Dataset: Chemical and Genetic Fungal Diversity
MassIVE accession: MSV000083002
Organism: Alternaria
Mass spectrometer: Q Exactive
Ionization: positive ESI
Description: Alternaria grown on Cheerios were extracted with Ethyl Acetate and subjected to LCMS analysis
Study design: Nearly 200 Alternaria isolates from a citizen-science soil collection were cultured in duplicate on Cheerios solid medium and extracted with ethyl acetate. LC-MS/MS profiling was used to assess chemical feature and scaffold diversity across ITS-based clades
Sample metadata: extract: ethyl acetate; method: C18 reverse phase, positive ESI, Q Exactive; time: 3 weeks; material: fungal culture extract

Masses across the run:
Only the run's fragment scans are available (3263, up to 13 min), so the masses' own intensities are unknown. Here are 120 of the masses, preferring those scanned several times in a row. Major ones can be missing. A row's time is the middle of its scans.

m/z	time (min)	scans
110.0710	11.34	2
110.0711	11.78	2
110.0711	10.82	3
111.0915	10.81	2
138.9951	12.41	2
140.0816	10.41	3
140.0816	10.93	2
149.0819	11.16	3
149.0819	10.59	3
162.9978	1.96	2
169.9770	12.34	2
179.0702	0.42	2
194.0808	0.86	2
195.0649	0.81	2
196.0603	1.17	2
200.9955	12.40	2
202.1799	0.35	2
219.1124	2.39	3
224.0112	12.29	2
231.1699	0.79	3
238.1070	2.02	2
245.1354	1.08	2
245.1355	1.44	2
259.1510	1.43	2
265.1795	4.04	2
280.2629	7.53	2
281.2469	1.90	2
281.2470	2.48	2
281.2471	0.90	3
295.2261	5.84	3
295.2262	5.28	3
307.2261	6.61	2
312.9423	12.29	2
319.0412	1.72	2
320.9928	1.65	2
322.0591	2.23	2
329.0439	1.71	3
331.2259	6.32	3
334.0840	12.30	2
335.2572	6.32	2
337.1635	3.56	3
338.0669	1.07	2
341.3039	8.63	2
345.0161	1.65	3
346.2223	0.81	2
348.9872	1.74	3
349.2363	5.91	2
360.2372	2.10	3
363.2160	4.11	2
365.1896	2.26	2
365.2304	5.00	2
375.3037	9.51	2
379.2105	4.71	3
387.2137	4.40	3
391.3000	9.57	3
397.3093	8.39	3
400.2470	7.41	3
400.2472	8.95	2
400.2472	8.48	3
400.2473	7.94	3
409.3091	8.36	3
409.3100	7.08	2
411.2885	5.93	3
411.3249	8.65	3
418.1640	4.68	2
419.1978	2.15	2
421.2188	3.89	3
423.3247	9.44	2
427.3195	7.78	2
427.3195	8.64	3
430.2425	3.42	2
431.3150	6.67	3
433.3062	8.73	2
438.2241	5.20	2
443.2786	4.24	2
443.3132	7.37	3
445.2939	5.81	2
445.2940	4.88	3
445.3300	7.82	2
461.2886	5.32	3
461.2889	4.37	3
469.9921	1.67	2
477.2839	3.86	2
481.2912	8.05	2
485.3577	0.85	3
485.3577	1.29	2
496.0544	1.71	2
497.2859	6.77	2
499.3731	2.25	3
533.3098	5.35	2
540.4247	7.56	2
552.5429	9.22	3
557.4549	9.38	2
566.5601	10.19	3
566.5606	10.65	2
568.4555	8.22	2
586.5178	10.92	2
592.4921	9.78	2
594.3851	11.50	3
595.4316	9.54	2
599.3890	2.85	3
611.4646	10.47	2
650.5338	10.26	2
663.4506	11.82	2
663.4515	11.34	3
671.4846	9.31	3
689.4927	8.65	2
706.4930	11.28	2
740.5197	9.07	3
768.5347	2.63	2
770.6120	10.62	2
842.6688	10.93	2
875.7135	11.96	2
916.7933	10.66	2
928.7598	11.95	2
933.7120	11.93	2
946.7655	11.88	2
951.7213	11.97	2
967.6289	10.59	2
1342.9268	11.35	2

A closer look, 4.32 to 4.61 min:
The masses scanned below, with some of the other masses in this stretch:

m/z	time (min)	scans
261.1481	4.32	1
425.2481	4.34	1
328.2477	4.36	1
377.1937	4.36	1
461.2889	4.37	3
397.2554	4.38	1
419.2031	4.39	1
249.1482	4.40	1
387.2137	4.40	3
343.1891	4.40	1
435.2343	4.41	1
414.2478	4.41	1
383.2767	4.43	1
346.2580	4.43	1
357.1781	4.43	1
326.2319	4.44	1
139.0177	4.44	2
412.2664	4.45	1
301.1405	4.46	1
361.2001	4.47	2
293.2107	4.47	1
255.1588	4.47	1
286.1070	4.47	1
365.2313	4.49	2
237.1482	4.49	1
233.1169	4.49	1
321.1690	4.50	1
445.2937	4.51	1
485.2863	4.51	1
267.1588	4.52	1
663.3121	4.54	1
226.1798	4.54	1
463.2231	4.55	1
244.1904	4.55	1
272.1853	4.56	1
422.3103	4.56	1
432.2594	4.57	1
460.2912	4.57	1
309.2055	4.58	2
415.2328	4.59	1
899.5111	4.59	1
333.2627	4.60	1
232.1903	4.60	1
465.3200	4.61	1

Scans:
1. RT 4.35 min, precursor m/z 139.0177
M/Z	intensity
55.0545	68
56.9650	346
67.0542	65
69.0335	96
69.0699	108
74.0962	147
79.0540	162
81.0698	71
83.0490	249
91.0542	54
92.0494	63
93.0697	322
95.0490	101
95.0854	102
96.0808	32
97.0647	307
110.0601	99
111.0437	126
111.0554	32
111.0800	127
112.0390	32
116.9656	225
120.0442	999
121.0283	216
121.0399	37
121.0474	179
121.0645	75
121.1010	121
Reads as calcium adduct ion (CaC4H7N2O+). This scan alone may not settle the call.

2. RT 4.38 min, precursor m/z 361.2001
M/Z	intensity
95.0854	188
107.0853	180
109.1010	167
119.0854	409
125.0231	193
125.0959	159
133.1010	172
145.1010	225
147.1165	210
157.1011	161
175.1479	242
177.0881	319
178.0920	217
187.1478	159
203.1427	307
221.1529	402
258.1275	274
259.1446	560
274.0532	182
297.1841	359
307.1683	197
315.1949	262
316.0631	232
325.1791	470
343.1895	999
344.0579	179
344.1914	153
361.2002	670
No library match. No confident formula. Mass differences fit H2O to 343.1895, 2 H2O to 325.1791, CH2O2 to 315.1949, CH2O2 + H2O to 297.1841. Low-mass fragments fit 157.1011 C12H13+, 147.1165 C11H15+, 145.1010 C11H13+, 133.1010 C10H13+, 125.0959 C8H13O+, 125.0231 C6H5O3+, 119.0854 C9H11+, 109.1010 C8H13+, 107.0853 C8H11+, 95.0854 C7H11+.

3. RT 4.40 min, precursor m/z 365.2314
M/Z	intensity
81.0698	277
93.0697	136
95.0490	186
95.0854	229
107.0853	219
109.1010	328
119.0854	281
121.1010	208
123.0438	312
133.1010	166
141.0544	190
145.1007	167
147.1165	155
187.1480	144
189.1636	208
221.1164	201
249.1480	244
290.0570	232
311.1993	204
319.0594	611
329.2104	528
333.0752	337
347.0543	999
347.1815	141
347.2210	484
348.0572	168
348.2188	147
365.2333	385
Ion C21H33O5+, likely [M+H]+ of C21H32O5; structure open.
Peaks: 365.2333 C21H33O5+ precursor; 347.2210 C21H31O4+ (loss of H2O); 329.2104 C21H29O3+ (loss of 2 H2O); 311.1993 C21H27O2+ (loss of 3 H2O); 249.1480 C15H21O3+ (loss of C6H12O2); 221.1164 C13H17O3+ (loss of C8H16O2); 189.1636 C14H21+ (loss of C7H12O5); 187.1480 C14H19+ (loss of C7H14O5); 147.1165 C11H15+; 145.1007 C11H13+; 141.0544 C7H9O3+; 133.1010 C10H13+; 123.0438 C7H7O2+; 119.0854 C9H11+; 109.1010 C8H13+; 107.0853 C8H11+; 95.0854 C7H11+; 95.0490 C6H7O+; 93.0697 C7H9+; 81.0698 C6H9+

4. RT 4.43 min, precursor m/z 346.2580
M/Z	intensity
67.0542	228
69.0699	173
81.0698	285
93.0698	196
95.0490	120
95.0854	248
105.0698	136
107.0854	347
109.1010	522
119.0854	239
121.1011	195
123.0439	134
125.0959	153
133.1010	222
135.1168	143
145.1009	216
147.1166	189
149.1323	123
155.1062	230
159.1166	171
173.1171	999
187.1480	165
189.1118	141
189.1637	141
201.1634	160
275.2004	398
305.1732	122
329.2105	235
Ion C18H36NO5+, likely [M+NH4]+ of C18H32O5; structure open.
Peaks: 275.2004 C18H27O2+; 201.1634 C15H21+; 189.1637 C14H21+; 189.1118 C9H17O4+ (loss of C9H19NO); 187.1480 C14H19+; 173.1171 C9H17O3+ (loss of C9H19NO2); 159.1166 C12H15+; 155.1062 C9H15O2+ (loss of C9H21NO3); 149.1323 C11H17+; 147.1166 C11H15+; 145.1009 C11H13+; 135.1168 C10H15+; 133.1010 C10H13+; 125.0959 C8H13O+; 123.0439 C7H7O2+; 119.0854 C9H11+; 109.1010 C8H13+; 107.0854 C8H11+; 105.0698 C8H9+; 95.0854 C7H11+; 95.0490 C6H7O+; 93.0698 C7H9+; 81.0698 C6H9+; 69.0699 C5H9+; 67.0542 C5H7+

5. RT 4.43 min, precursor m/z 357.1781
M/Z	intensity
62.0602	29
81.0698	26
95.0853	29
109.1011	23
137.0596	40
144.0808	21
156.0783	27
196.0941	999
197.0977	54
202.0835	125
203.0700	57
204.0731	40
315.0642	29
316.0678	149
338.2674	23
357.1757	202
Ion C18H26N2NaO4+, likely [M+Na]+ of C18H26N2O4; structure open. Class: Carboxylic acids and derivatives.
Ranked candidates for C18H26N2O4 [M+Na]+: Simplicilliumtide H, CCC(C)C(NC(C)=O)C(=O)N(C)C(Cc1ccccc1)C(=O)O: 0.28; CC(=O)NC(CC(C)C)C(=O)N(C)C(Cc1ccccc1)C(=O)O (in silico): 0.10; CC(NC(=O)C(C)(C)C)C(=O)N(C)C(Cc1ccccc1)C(=O)O: 0.06; not listed: 0.56
Peaks: 357.1757 C18H26N2NaO4+ precursor; 203.0700 C12H11O3+ (loss of C6H15N2NaO); 202.0835 C10H13NNaO2+ (loss of C8H13NO2); 196.0941 C8H15NNaO3+ (loss of C10H11NO)

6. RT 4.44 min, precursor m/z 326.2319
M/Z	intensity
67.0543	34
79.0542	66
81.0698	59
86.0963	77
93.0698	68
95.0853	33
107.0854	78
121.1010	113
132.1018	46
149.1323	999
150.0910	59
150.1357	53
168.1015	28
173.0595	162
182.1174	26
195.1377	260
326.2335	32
Composition C18H32NO4+; not identified further.
Peaks: 326.2335 C18H32NO4+ precursor; 195.1377 C12H19O2+ (loss of C6H13NO2); 173.0595 C11H9O2+; 150.0910 C9H12NO+ (loss of C9H20O3); 149.1323 C11H17+ (loss of C7H15NO4); 132.1018 C6H14NO2+ (loss of C12H18O2); 107.0854 C8H11+; 93.0698 C7H9+; 86.0963 C5H12N+; 81.0698 C6H9+; 79.0542 C6H7+

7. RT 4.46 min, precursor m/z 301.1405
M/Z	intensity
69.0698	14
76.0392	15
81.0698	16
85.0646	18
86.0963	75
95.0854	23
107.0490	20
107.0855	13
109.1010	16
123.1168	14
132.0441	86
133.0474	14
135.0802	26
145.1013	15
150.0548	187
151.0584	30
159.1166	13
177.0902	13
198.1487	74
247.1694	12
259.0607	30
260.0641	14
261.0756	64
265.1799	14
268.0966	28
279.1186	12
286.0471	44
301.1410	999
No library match. No confident formula. Low-mass fragments fit 159.1166 C12H15+, 145.1013 C11H13+, 135.0802 C9H11O+, 123.1168 C9H15+, 109.1010 C8H13+, 107.0855 C8H11+, 107.0490 C7H7O+, 95.0854 C7H11+, 86.0963 C5H12N+, 85.0646 C5H9O+, 81.0698 C6H9+, 76.0392 C2H6NO2+, 69.0698 C5H9+.

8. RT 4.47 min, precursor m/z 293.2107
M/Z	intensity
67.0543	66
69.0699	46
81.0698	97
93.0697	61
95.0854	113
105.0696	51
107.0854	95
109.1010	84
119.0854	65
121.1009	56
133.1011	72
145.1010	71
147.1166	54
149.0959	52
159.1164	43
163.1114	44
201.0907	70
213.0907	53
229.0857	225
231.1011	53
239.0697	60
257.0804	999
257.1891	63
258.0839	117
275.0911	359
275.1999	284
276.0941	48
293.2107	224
Composition C18H29O3+; not identified further. Much of the strong signal is not assigned to this ion.

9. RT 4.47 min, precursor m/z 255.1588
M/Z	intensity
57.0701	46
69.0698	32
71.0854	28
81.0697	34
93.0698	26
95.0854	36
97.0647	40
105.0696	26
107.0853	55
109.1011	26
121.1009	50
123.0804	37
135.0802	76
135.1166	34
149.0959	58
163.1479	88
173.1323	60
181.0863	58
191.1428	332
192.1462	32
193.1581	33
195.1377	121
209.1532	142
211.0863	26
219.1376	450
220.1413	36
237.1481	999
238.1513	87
Level 3: related to the [M+H]+ ion of Loliolide, CC1(C)CC(O)CC2(C)OC(=O)C=C12, with +C3H6O (+58.0419 Da). Likely C14H22O4, observed as [M+H]+. The formula is firmer than the structure.
Peaks: 237.1481 C14H21O3+ (loss of H2O); 219.1376 C14H19O2+ (loss of 2 H2O); 209.1532 C13H21O2+ (loss of CH2O2); 195.1377 C12H19O2+ (loss of C2H4O2); 193.1581 C13H21O+ (loss of CH2O3); 191.1428 C13H19O+ (loss of CH2O2 + H2O); 181.0863 C10H13O3+ (loss of C4H10O); 149.0959 C10H13O+ (loss of C4H10O3); 135.1166 C10H15+ (loss of C4H8O4); 135.0802 C9H11O+ (loss of C5H12O3); 123.0804 C8H11O+ (loss of C6H12O3); 109.1011 C8H13+ (loss of C6H10O4); 107.0853 C8H11+ (loss of C6H12O4); 105.0696 C8H9+ (loss of C6H14O4); 95.0854 C7H11+ (loss of C7H12O4); 93.0698 C7H9+ (loss of C7H14O4); 81.0697 C6H9+ (loss of C8H14O4)

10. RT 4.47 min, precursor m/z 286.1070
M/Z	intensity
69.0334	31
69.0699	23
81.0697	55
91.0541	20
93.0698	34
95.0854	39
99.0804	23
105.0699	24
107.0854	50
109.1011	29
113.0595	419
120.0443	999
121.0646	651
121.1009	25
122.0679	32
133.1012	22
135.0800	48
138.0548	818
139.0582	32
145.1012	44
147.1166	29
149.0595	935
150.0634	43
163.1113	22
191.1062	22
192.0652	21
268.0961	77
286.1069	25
Ion C16H16NO4+, likely [M+H]+ of C16H15NO4; structure open. Class: Benzene and substituted derivatives.
Peaks: 286.1069 C16H16NO4+ precursor; 268.0961 C16H14NO3+ (loss of H2O); 149.0595 C9H9O2+ (loss of C7H7NO2); 145.1012 C11H13+ (loss of C5H3NO4); 138.0548 C7H8NO2+ (loss of C9H8O2); 135.0800 C9H11O+ (loss of C7H5NO3); 121.0646 C8H9O+ (loss of C8H7NO3); 120.0443 C7H6NO+ (loss of C9H10O3); 113.0595 C6H9O2+ (loss of C10H7NO2); 107.0854 C8H11+ (loss of C8H5NO4); 81.0697 C6H9+

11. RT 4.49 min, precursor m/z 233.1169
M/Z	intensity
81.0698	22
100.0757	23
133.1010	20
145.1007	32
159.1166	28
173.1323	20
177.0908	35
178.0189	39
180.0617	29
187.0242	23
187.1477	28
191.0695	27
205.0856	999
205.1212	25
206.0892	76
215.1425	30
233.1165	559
Composition C14H17O3+; not identified further.
Peaks: 233.1165 C14H17O3+ precursor; 205.0856 C12H13O3+ (loss of C2H4)

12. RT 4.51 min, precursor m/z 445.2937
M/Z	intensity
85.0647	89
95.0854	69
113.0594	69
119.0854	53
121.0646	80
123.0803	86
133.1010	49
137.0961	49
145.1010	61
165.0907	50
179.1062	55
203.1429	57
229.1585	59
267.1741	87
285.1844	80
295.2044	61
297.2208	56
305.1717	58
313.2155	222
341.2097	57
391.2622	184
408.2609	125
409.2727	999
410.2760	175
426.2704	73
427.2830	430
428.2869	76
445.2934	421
Composition C27H41O5+; not identified further.
Peaks: 445.2934 C27H41O5+ precursor; 427.2830 C27H39O4+ (loss of H2O); 409.2727 C27H37O3+ (loss of 2 H2O); 391.2622 C27H35O2+ (loss of 3 H2O); 341.2097 C22H29O3+ (loss of C5H12O2); 313.2155 C21H29O2+ (loss of C6H12O3); 297.2208 C21H29O+ (loss of C6H12O4); 295.2044 C21H27O+ (loss of C6H14O4); 285.1844 C19H25O2+ (loss of C8H16O3); 267.1741 C19H23O+ (loss of C8H18O4); 229.1585 C16H21O+; 203.1429 C14H19O+; 179.1062 C11H15O2+; 165.0907 C10H13O2+; 145.1010 C11H13+; 137.0961 C9H13O+; 133.1010 C10H13+; 123.0803 C8H11O+; 121.0646 C8H9O+; 119.0854 C9H11+; 113.0594 C6H9O2+; 95.0854 C7H11+; 85.0647 C5H9O+

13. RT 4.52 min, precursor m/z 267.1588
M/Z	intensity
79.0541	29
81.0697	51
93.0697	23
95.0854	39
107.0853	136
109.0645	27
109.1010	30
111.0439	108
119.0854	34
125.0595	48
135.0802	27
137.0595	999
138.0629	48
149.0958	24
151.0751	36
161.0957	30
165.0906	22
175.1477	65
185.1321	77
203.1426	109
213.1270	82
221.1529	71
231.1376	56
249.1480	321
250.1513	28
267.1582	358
Composition C15H23O4+; not identified further.
Peaks: 267.1582 C15H23O4+ precursor; 249.1480 C15H21O3+ (loss of H2O); 231.1376 C15H19O2+ (loss of 2 H2O); 221.1529 C14H21O2+ (loss of CH2O2); 213.1270 C15H17O+ (loss of 3 H2O); 203.1426 C14H19O+ (loss of CH2O2 + H2O); 185.1321 C14H17+; 175.1477 C13H19+ (loss of C2H4O4); 137.0595 C8H9O2+ (loss of C7H14O2); 125.0595 C7H9O2+ (loss of C8H14O2); 111.0439 C6H7O2+ (loss of C9H16O2); 107.0853 C8H11+ (loss of C7H12O4); 81.0697 C6H9+ (loss of C9H14O4)

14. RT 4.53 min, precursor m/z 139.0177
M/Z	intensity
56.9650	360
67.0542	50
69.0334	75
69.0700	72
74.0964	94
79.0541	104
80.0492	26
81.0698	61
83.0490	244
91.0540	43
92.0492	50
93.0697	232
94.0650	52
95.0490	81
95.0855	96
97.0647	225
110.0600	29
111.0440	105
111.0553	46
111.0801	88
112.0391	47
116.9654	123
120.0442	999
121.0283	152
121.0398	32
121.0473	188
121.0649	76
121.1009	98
Reads as calcium adduct ion (CaC4H7N2O+). This scan alone may not settle the call.

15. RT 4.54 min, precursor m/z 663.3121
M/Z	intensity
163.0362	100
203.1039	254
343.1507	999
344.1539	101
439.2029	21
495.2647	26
Composition C36H48NaO10+; not identified further.
Peaks: 343.1507 C18H24NaO5+; 203.1039 C11H16NaO2+; 163.0362 C7H8NaO3+

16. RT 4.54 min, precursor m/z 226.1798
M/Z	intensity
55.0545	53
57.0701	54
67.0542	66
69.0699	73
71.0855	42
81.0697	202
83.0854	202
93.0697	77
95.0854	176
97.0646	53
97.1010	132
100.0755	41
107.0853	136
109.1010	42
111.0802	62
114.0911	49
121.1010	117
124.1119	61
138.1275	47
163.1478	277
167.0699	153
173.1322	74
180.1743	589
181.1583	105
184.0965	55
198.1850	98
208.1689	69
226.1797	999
Composition C13H24NO2+; not identified further.
Peaks: 226.1797 C13H24NO2+ precursor; 208.1689 C13H22NO+ (loss of H2O); 198.1850 C12H24NO+ (loss of CO); 181.1583 C12H21O+ (loss of CH3NO); 180.1743 C12H22N+ (loss of CH2O2); 173.1322 C13H17+ (loss of 2 H2O + NH3); 163.1478 C12H19+ (loss of CH5NO2); 138.1275 C9H16N+ (loss of C4H8O2); 124.1119 C8H14N+ (loss of C5H10O2); 114.0911 C6H12NO+ (loss of C7H12O); 111.0802 C7H11O+ (loss of C6H13NO); 109.1010 C8H13+ (loss of C5H11NO2); 107.0853 C8H11+ (loss of C5H13NO2); 100.0755 C5H10NO+ (loss of C8H14O); 97.1010 C7H13+ (loss of C6H11NO2); 97.0646 C6H9O+ (loss of C7H15NO); 95.0854 C7H11+ (loss of C6H13NO2); 93.0697 C7H9+ (loss of C6H15NO2); 83.0854 C6H11+ (loss of C7H13NO2); 81.0697 C6H9+ (loss of C7H15NO2); 71.0855 C5H11+ (loss of C8H13NO2); 69.0699 C5H9+ (loss of C8H15NO2); 67.0542 C5H7+ (loss of C8H17NO2); 57.0701 C4H9+ (loss of C9H15NO2); 55.0545 C4H7+ (loss of C9H17NO2)

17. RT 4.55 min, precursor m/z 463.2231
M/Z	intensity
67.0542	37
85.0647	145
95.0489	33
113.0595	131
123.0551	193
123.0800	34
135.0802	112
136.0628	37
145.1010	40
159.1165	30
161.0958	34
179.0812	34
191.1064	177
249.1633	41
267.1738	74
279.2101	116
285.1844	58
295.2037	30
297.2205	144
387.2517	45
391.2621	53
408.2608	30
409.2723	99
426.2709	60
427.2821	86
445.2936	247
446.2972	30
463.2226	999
Ion C27H31N2O5+, likely [M]+ of C27H31N2O5; structure open.
Ranked candidates for C27H31N2O5 [M]+: CC(C)(c1ccc(OCC(O)C[n+]2cccc(C(N)=O)c2)cc1)c1ccc(OCC2CO2)cc1 (in silico): 0.11; not listed: 0.89
Peaks: 463.2226 C27H31N2O5+ precursor; 285.1844 C19H25O2+ (loss of C8H6N2O3); 279.2101 C21H27+ (loss of C6H4N2O5); 267.1738 C19H23O+ (loss of C8H8N2O4); 249.1633 C19H21+; 191.1064 C12H15O2+; 179.0812 C9H11N2O2+; 161.0958 C11H13O+; 159.1165 C12H15+; 145.1010 C11H13+; 136.0628 C7H8N2O+•; 135.0802 C9H11O+; 123.0800 C8H11O+; 123.0551 C6H7N2O+; 113.0595 C6H9O2+; 95.0489 C6H7O+; 85.0647 C5H9O+; 67.0542 C5H7+

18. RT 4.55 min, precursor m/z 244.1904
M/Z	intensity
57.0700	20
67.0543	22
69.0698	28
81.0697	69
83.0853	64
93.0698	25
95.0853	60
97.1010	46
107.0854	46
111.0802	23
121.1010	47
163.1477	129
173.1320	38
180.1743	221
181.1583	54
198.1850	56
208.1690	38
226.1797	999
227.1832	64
Ion C13H26NO3+, likely [M+H]+ of C13H25NO3; structure open. Class: Fatty Acyls.
Ranked candidates for C13H25NO3 [M+H]+: 13-amino-13-oxotridecanoic acid, NC(=O)CCCCCCCCCCCC(=O)O (in silico): 0.21; not listed: 0.79
Peaks: 226.1797 C13H24NO2+ (loss of H2O); 198.1850 C12H24NO+ (loss of CH2O2); 181.1583 C12H21O+ (loss of CH5NO2); 180.1743 C12H22N+ (loss of CH2O2 + H2O); 163.1477 C12H19+; 107.0854 C8H11+; 97.1010 C7H13+ (loss of C6H13NO3); 95.0853 C7H11+ (loss of C6H15NO3); 83.0853 C6H11+ (loss of C7H15NO3); 81.0697 C6H9+ (loss of C7H17NO3)

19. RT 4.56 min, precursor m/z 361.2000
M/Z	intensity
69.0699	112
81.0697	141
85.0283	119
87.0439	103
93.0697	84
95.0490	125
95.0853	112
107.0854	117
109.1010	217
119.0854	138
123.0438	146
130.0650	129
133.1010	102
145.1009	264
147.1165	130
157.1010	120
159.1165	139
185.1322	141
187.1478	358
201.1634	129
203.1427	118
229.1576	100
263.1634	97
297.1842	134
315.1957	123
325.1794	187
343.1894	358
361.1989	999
Composition C21H29O5+; not identified further.
Peaks: 361.1989 C21H29O5+ precursor; 343.1894 C21H27O4+ (loss of H2O); 325.1794 C21H25O3+ (loss of 2 H2O); 315.1957 C20H27O3+ (loss of CH2O2); 297.1842 C20H25O2+ (loss of CH2O2 + H2O); 263.1634 C16H23O3+ (loss of C5H6O2); 229.1576 C16H21O+ (loss of C5H8O4); 203.1427 C14H19O+ (loss of C7H10O4); 201.1634 C15H21+ (loss of C6H8O5); 187.1478 C14H19+ (loss of C7H10O5); 185.1322 C14H17+ (loss of C7H12O5); 159.1165 C12H15+; 157.1010 C12H13+; 147.1165 C11H15+; 145.1009 C11H13+; 133.1010 C10H13+; 123.0438 C7H7O2+; 119.0854 C9H11+; 109.1010 C8H13+; 107.0854 C8H11+; 95.0853 C7H11+; 95.0490 C6H7O+; 93.0697 C7H9+; 87.0439 C4H7O2+; 85.0283 C4H5O2+; 81.0697 C6H9+; 69.0699 C5H9+

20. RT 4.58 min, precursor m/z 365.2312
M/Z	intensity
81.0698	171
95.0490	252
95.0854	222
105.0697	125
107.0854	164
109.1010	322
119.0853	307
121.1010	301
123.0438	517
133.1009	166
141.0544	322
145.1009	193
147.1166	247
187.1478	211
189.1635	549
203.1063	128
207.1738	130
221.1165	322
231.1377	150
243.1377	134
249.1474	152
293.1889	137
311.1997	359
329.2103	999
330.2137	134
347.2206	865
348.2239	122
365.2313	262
Composition C21H33O5+; not identified further.
Peaks: 365.2313 C21H33O5+ precursor; 347.2206 C21H31O4+ (loss of H2O); 329.2103 C21H29O3+ (loss of 2 H2O); 311.1997 C21H27O2+ (loss of 3 H2O); 293.1889 C21H25O+; 249.1474 C15H21O3+ (loss of C6H12O2); 231.1377 C15H19O2+ (loss of C6H14O3); 221.1165 C13H17O3+ (loss of C8H16O2); 207.1738 C14H23O+ (loss of C7H10O4); 203.1063 C13H15O2+ (loss of C8H18O3); 189.1635 C14H21+ (loss of C7H12O5); 187.1478 C14H19+ (loss of C7H14O5); 147.1166 C11H15+; 145.1009 C11H13+; 141.0544 C7H9O3+; 133.1009 C10H13+; 123.0438 C7H7O2+; 119.0853 C9H11+; 109.1010 C8H13+; 107.0854 C8H11+; 105.0697 C8H9+; 95.0854 C7H11+; 95.0490 C6H7O+; 81.0698 C6H9+

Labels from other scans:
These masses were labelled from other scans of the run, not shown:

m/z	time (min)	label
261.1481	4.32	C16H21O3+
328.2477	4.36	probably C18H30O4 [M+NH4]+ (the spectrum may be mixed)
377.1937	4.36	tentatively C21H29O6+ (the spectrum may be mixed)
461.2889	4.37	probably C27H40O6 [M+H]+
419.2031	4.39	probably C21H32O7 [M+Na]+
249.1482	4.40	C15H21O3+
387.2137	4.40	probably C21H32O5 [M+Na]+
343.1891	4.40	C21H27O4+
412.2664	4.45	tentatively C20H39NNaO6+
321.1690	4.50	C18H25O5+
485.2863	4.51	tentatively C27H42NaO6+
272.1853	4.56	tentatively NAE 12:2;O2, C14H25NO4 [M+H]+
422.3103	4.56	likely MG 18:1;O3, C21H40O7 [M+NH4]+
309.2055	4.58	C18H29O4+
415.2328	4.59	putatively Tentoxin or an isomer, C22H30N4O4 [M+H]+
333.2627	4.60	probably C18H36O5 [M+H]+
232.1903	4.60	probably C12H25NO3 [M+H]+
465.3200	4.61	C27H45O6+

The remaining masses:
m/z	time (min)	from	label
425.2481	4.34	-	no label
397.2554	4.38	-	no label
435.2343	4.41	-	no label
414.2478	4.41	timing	probably [M+NH4]+ of the molecule that gives 419.2031 (C21H32O7)
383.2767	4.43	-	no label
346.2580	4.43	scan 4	probably C18H32O5 [M+NH4]+
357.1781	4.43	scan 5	probably C18H26N2O4 [M+Na]+
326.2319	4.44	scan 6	C18H32NO4+
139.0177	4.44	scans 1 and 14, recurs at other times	probably a calcium adduct ion (perhaps background, or a peak's tail)
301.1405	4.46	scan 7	no label
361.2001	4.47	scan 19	C21H29O5+
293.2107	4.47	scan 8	probably C18H29O3+ (the spectrum may be mixed)
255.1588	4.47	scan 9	probably C14H22O4 [M+H]+
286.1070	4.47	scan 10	probably C16H15NO4 [M+H]+
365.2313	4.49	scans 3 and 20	probably C21H32O5 [M+H]+
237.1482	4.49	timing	probably [M+H-H2O]+ of the molecule that gives 255.1588 (C14H22O4)
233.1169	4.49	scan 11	C14H17O3+
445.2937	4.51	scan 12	C27H41O5+
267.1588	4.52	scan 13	C15H23O4+
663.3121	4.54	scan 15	C36H48NaO10+
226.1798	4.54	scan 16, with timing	probably [M+H-H2O]+ of the molecule that gives 244.1904 (C13H25NO3)
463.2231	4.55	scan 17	probably C27H31N2O5 [M]+
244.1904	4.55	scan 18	probably C13H25NO3 [M+H]+
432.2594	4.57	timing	probably [M+NH4]+ of the molecule that gives 415.2328 (putatively Tentoxin or an isomer)
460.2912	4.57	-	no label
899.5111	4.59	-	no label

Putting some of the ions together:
- At 4.39 min, 2 masses probably come from one molecule, C21H32O7: 419.2031 [M+Na]+ and 414.2478 [M+NH4]+.
- At 4.47 min, 2 masses probably come from one molecule, C14H22O4: 255.1588 [M+H]+ and 237.1482 [M+H-H2O]+.
- At 4.55 min, 2 masses probably come from one molecule, C13H25NO3: 244.1904 [M+H]+ and 226.1798 [M+H-H2O]+.
- At 4.59 min, 2 masses probably come from one molecule, putatively Tentoxin or an isomer (C22H30N4O4): 415.2328 [M+H]+ and 432.2594 [M+NH4]+.